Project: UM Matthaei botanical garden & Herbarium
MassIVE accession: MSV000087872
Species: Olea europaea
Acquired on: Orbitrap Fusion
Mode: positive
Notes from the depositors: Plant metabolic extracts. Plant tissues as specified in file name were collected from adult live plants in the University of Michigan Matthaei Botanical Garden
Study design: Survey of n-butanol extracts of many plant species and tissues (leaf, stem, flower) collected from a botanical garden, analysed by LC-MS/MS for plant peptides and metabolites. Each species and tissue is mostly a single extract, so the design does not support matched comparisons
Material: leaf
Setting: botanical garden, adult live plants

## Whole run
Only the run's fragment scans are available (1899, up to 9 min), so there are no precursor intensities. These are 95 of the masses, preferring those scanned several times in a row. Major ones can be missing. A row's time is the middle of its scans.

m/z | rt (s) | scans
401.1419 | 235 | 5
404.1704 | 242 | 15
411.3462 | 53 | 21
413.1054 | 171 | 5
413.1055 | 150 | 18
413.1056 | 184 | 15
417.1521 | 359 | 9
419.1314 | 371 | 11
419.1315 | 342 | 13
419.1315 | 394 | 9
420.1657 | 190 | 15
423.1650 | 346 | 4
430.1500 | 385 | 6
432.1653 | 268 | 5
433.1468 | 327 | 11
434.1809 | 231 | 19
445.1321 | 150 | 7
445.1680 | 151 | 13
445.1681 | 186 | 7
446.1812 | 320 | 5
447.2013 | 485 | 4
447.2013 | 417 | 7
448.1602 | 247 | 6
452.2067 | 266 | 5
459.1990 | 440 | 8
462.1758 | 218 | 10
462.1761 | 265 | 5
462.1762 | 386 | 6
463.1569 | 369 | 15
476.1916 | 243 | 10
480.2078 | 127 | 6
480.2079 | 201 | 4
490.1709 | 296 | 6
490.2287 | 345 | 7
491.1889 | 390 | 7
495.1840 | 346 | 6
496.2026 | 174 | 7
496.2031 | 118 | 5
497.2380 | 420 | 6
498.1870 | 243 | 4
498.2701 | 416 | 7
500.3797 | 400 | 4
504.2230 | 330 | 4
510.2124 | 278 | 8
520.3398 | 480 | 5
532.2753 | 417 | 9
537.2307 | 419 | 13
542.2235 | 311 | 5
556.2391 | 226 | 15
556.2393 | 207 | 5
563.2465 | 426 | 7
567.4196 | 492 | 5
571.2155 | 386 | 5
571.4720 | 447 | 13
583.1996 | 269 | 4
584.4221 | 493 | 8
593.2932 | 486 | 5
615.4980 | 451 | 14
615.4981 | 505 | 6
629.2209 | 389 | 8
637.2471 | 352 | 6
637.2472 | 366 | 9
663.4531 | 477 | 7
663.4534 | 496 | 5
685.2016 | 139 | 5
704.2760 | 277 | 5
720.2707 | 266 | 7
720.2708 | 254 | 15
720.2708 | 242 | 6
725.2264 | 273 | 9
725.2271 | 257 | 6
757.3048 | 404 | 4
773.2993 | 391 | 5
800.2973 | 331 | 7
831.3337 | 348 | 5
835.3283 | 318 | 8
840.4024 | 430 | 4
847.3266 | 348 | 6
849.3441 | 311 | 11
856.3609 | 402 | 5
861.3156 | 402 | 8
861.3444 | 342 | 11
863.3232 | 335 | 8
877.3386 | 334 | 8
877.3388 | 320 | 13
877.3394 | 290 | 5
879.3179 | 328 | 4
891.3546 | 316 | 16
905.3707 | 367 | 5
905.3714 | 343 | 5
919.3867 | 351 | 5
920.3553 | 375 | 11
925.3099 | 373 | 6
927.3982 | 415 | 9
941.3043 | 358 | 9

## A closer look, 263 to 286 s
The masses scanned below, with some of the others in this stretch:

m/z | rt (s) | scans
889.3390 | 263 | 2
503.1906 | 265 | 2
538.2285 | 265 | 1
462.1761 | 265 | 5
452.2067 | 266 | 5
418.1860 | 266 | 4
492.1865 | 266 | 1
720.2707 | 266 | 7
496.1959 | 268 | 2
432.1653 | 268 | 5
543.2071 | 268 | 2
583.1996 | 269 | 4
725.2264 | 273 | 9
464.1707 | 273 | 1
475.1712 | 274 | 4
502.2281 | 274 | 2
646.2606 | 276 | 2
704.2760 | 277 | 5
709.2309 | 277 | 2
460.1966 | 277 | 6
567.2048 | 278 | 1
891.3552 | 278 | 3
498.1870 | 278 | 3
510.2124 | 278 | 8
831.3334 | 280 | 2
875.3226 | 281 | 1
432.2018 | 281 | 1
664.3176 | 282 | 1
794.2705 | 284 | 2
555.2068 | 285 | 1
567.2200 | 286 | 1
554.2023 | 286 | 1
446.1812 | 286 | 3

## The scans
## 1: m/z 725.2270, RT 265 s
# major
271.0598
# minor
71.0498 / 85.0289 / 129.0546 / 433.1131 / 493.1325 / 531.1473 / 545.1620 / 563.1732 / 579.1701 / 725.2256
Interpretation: Level 2: Ligustroflavone | C33H40O18 | [M+H]+ | CC1OC(OCC2OC(Oc3cc(O)c4c(=O)cc(-c5ccc(O)cc5)oc4c3)C(OC3OC(C)C(O)C(O)C3O)C(O)C2O)C(O)C(O)C1O Regioisomers cannot be ruled out by MS2.

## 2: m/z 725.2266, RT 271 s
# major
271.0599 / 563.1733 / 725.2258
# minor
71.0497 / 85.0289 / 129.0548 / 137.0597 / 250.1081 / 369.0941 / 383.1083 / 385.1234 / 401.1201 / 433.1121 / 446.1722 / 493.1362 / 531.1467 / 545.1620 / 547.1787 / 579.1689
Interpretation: Losses from the precursor: C6H10O5 to 563.1733, C6H12O6 to 545.1620. [M+H]+ of C33H40O18; probably Ligustroflavone, CC1OC(OCC2OC(Oc3cc(O)c4c(=O)cc(-c5ccc(O)cc5)oc4c3)C(OC3OC(C)C(O)C(O)C3O)C(O)C2O)C(O)C(O)C1O or a near isomer. Likely class: Flavonoids.
Possible structures for C33H40O18 [M+H]+ (probability):
0.23 Ligustroflavone, CC1OC(OCC2OC(Oc3cc(O)c4c(=O)cc(-c5ccc(O)cc5)oc4c3)C(OC3OC(C)C(O)C(O)C3O)C(O)C2O)C(O)C(O)C1O
0.77 something else

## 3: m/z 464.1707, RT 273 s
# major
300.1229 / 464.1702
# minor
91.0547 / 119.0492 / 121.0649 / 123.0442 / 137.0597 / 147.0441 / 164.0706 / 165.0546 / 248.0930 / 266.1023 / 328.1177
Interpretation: Best ion formula, uncertain: C26H26NO7+.

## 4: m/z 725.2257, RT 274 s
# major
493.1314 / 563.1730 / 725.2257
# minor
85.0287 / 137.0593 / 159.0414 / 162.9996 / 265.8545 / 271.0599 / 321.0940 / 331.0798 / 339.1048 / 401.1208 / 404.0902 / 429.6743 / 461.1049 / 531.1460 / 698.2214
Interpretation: C31H42NaO18+; most likely C31H42O18 as [M+Na]+. No structure assigned.
Possible structures for C31H42O18 [M+Na]+ (probability):
0.06 C=CC1C(OC2OC(CO)C(O)C(O)C2O)OC=C(C(=O)OC)C1CC(=O)OCCc1ccc(OC2OC(CO)C(O)C(O)C2O)c(O)c1
0.05 CC=C1C(OC2OC(CO)C(O)C(O)C2O)OC=C(C(=O)OC)C1CC(=O)OCCc1ccc(O)c(OC2OC(CO)C(O)C(O)C2O)c1
0.89 something else

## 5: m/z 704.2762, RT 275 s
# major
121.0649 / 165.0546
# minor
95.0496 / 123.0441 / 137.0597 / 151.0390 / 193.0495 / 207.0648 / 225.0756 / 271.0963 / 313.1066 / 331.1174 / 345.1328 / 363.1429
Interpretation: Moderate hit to Nuezhenide, CC=C1C(OC2OC(CO)C(O)C(O)C2O)OC=C(C(=O)OC)C1CC(=O)OCC1OC(OCCc2ccc(O)cc2)C(O)C(O)C1O; C31H42O17 as [M+NH4]+. The formula is firmer than the structure. Compound class: Lipids and lipid-like molecules > Saccharolipids.

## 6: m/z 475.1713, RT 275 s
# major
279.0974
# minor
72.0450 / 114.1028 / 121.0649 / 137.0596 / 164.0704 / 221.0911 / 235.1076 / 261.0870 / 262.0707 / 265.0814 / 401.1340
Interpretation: Formula candidates: C23H27N2O9+, score 0.84. Top candidate: [M+H]+ of C23H26N2O9. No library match.

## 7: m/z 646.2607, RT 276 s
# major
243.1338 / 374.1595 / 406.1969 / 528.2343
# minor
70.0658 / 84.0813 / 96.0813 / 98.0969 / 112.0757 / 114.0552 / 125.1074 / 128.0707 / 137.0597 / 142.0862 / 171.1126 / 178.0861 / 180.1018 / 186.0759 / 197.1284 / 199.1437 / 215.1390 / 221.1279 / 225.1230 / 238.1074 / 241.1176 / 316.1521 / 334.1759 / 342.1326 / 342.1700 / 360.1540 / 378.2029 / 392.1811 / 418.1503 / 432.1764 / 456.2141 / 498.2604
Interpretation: Small ions: 171.1126 C8H15N2O2+, 142.0862 C7H12NO2+, 128.0707 C6H10NO2+, 114.0552 C5H8NO2+. Formula candidates: C31H40N3O12+, score 0.16. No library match.

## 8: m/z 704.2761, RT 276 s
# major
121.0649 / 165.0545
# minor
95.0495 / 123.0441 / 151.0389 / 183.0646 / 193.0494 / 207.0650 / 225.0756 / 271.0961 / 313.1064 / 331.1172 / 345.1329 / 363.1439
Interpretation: Peaks explained: 165.0545 C9H9O3+, 121.0649 C8H9O+. [M+NH4]+ of C31H42O17. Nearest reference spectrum Nuezhenide, CC=C1C(OC2OC(CO)C(O)C(O)C2O)OC=C(C(=O)OC)C1CC(=O)OCC1OC(OCCc2ccc(O)cc2)C(O)C(O)C1O; the fit is partial, so an isomer is as likely.

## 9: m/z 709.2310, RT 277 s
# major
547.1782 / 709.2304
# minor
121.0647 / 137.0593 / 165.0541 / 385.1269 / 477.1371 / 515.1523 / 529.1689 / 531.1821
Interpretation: Comes out with scan 5, and the two masses fit one molecule, C31H42O17, as [M+NH4]+ there and [M+Na]+ here. Nuezhenide, C31H42O17, [M+Na]+, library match (level 2). SMILES OC1C(CO)OC(OC2OC=C(C(=O)OC)C(CC(=O)OCC3OC(OCCc4ccc(O)cc4)C(O)C(O)C3O)C2=CC)C(O)C1O A positional isomer or stereoisomer could give the same spectrum. Class: Lipids and lipid-like molecules > Saccharolipids.

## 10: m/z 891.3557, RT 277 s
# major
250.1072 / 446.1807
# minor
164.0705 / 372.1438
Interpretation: Best ion formula, uncertain: C46H55N2O16+. Another ion of the same compound would help confirm this.

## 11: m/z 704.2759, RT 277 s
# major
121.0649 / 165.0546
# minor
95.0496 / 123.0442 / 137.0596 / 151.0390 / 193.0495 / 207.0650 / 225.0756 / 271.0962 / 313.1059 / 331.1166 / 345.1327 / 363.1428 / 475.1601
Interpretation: Comes out with scan 9, and the two masses fit one molecule, C31H42O17, as [M+Na]+ there and [M+NH4]+ here. Level 3: C31H42O17 | [M+NH4]+ | Nuezhenide or isomer | CC=C1C(OC2OC(CO)C(O)C(O)C2O)OC=C(C(=O)OC)C1CC(=O)OCC1OC(OCCc2ccc(O)cc2)C(O)C(O)C1O The isomer Excelside b (CC=C1C(OC2OC(COC3OC(CO)C(O)C(O)C3O)C(O)C(O)C2O)OC=C(C(=O)OC)C1CC(=O)OCCc1ccc(O)cc1) fits about as well. Class: Saccharolipids.

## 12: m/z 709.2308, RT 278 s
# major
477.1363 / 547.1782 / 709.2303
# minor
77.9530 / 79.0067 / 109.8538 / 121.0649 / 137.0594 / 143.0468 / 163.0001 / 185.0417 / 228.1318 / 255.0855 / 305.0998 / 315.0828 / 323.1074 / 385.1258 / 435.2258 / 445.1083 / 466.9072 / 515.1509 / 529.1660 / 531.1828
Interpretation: Elutes with scan 5, and together they fit one molecule, C31H42O17, as [M+NH4]+ there and [M+Na]+ here. From this scan alone: Losses from the precursor: C6H10O5 to 547.1782. [M+Na]+ of C31H42O17; a weak lead is CC=C1C(OC2OC(CO)C(O)C(O)C2O)OC=C(C(=O)OC)C1CC(=O)OC1C(CO)OC(OCCc2ccc(O)cc2)C(O)C1O or something close to it.

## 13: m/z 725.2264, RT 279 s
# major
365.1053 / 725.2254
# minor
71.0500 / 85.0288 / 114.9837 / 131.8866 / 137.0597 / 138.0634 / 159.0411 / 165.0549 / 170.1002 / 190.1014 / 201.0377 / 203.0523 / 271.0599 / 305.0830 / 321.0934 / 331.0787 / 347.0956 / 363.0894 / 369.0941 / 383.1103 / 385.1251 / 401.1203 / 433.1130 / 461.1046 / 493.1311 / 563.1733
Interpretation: Losses from the precursor: C6H10O5 to 563.1733, C12H20O10 to 401.1203. [M+Na]+ of C31H42O18; a weak lead is CC=C1C(OC2OC(CO)C(O)C(O)C2O)OC=C(C(=O)OC)C1CC(=O)OCCc1ccc(O)c(OC2OC(CO)C(O)C(O)C2O)c1 or something close to it. Likely class: Prenol lipids.
Possible structures for C31H42O18 [M+Na]+ (probability):
0.04 CC=C1C(OC2OC(CO)C(O)C(O)C2O)OC=C(C(=O)OC)C1CC(=O)OCCc1ccc(O)c(OC2OC(CO)C(O)C(O)C2O)c1
0.04 C=CC1C(OC2OC(CO)C(O)C(O)C2O)OC=C(C(=O)OC)C1CC(=O)OCCc1ccc(OC2OC(CO)C(O)C(O)C2O)c(O)c1
0.04 CC=C1C(OC2OC(COC3OC(CO)C(O)C(O)C3O)C(O)C(O)C2O)OC=C(C(=O)OC)C1CC(=O)OCCc1ccc(O)c(O)c1 (in silico)
0.88 something else

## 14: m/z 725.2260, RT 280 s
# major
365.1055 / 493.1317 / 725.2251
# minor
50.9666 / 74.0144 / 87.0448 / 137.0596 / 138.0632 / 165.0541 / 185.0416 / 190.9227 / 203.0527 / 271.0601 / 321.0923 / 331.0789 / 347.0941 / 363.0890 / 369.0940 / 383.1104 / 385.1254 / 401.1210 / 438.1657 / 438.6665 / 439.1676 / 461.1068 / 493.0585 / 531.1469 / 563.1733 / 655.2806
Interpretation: Losses from the precursor: C6H10O5 to 563.1733, C12H20O10 to 401.1210. [M+Na]+ of C31H42O18; a weak lead is CC=C1C(OC2OC(CO)C(O)C(O)C2O)OC=C(C(=O)OC)C1CC(=O)OCCc1ccc(O)c(OC2OC(CO)C(O)C(O)C2O)c1 or something close to it. Likely class: Prenol lipids.
Possible structures for C31H42O18 [M+Na]+ (probability):
0.04 CC=C1C(OC2OC(CO)C(O)C(O)C2O)OC=C(C(=O)OC)C1CC(=O)OCCc1ccc(O)c(OC2OC(CO)C(O)C(O)C2O)c1
0.04 C=CC1C(OC2OC(CO)C(O)C(O)C2O)OC=C(C(=O)OC)C1CC(=O)OCCc1ccc(OC2OC(CO)C(O)C(O)C2O)c(O)c1
0.04 CC=C1C(OC2OC(COC3OC(CO)C(O)C(O)C3O)C(O)C(O)C2O)OC=C(C(=O)OC)C1CC(=O)OCCc1ccc(O)c(O)c1 (in silico)
0.88 something else

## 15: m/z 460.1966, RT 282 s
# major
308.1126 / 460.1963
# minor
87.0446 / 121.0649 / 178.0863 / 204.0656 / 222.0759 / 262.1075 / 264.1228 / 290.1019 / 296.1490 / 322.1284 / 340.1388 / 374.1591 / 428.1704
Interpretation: Best ion formula, uncertain: C24H30NO8+. Another ion of the same compound would help confirm this.

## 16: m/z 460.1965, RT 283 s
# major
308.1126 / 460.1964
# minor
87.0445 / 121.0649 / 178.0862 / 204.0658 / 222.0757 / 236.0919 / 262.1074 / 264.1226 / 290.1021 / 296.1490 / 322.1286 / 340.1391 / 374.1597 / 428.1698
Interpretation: Best ion formula, uncertain: C24H30NO8+. Another ion of the same compound would help confirm this.

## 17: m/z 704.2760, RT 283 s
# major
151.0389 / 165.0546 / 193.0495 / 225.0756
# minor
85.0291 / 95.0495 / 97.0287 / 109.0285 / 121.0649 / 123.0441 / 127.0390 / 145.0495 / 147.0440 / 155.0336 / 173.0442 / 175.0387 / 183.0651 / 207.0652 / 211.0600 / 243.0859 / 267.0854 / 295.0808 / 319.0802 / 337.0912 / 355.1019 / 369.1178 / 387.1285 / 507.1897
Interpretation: Comes out with scan 9, and together they fit one molecule, C31H42O17, as [M+Na]+ there and [M+NH4]+ here. C31H42O17, seen as [M+NH4]+. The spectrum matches Nuezhenide, O(CC1OC(OCCc2ccc(O)cc2)C(O)C(O)C1O)C(=O)CC1C(C(=O)OC)=COC(OC2OC(CO)C(O)C(O)C2O)C1=CC (MSI level 2). Isomers are not excluded. Belongs to Saccharolipids.

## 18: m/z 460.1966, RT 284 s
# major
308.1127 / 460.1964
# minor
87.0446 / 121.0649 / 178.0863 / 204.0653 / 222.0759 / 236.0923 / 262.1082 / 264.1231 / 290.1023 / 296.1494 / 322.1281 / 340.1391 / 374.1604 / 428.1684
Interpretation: Best ion formula, uncertain: C24H30NO8+. Another ion of the same compound would help confirm this.

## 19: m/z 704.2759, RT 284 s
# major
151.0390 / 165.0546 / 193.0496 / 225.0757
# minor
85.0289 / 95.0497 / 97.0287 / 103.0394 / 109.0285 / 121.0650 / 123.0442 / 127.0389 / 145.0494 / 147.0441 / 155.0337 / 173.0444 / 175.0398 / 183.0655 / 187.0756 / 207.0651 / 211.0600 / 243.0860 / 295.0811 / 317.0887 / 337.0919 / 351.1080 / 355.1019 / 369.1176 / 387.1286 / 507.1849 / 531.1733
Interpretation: Elutes with scan 9, and the two masses fit one molecule, C31H42O17, as [M+Na]+ there and [M+NH4]+ here. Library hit: Nuezhenide; C31H42O17; [M+NH4]+; C1(OC2OC(CO)C(O)C(O)C2O)OC=C(C(=O)OC)C(CC(=O)OCC2OC(OCCc3ccc(O)cc3)C(O)C(O)C2O)C1=CC. No standard was run, so an isomer is possible. Compound class: Lipids and lipid-like molecules > Saccharolipids.

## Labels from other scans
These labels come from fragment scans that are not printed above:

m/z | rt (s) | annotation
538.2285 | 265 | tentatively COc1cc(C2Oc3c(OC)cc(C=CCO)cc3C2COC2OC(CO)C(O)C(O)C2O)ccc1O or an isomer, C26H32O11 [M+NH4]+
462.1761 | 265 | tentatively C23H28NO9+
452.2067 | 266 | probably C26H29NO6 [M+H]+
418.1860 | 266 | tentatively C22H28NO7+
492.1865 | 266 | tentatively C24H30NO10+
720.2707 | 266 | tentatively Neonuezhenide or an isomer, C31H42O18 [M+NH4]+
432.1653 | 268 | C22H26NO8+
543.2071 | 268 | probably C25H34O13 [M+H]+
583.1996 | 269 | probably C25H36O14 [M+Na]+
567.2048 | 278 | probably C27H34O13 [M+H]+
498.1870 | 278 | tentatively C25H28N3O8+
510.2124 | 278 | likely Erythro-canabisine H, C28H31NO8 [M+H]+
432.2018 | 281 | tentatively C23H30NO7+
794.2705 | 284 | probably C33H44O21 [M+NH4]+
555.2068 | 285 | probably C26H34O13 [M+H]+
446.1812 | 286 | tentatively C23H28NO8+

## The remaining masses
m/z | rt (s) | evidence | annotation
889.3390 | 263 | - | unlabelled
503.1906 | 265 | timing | probably [M+H-H2O]+ of the molecule that gives 538.2285 (C26H32O11)
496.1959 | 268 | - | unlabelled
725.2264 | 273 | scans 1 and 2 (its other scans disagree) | putatively Ligustroflavone or an isomer, C33H40O18 [M+H]+
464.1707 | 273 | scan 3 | tentatively C26H26NO7+
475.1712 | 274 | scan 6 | unlabelled
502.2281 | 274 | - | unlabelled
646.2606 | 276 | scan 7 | unlabelled
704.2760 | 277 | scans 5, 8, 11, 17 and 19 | putatively Nuezhenide or an isomer, C31H42O17 [M+NH4]+
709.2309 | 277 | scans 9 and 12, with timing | probably [M+Na]+ of the molecule that gives 704.2760 (putatively Nuezhenide or an isomer)
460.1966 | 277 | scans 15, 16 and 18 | tentatively C24H30NO8+
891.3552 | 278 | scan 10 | tentatively C46H55N2O16+
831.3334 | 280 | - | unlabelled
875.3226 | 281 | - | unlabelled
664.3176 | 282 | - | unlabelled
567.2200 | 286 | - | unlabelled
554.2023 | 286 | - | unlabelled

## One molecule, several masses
- At 265 s, 2 masses probably come from one molecule, tentatively COc1cc(C2Oc3c(OC)cc(C=CCO)cc3C2COC2OC(CO)C(O)C(O)C2O)ccc1O or an isomer (C26H32O11): 538.2285 [M+NH4]+ and 503.1906 [M+H-H2O]+.
- At 277 s, 2 masses probably come from one molecule, putatively Nuezhenide or an isomer (C31H42O17): 704.2760 [M+NH4]+ and 709.2309 [M+Na]+.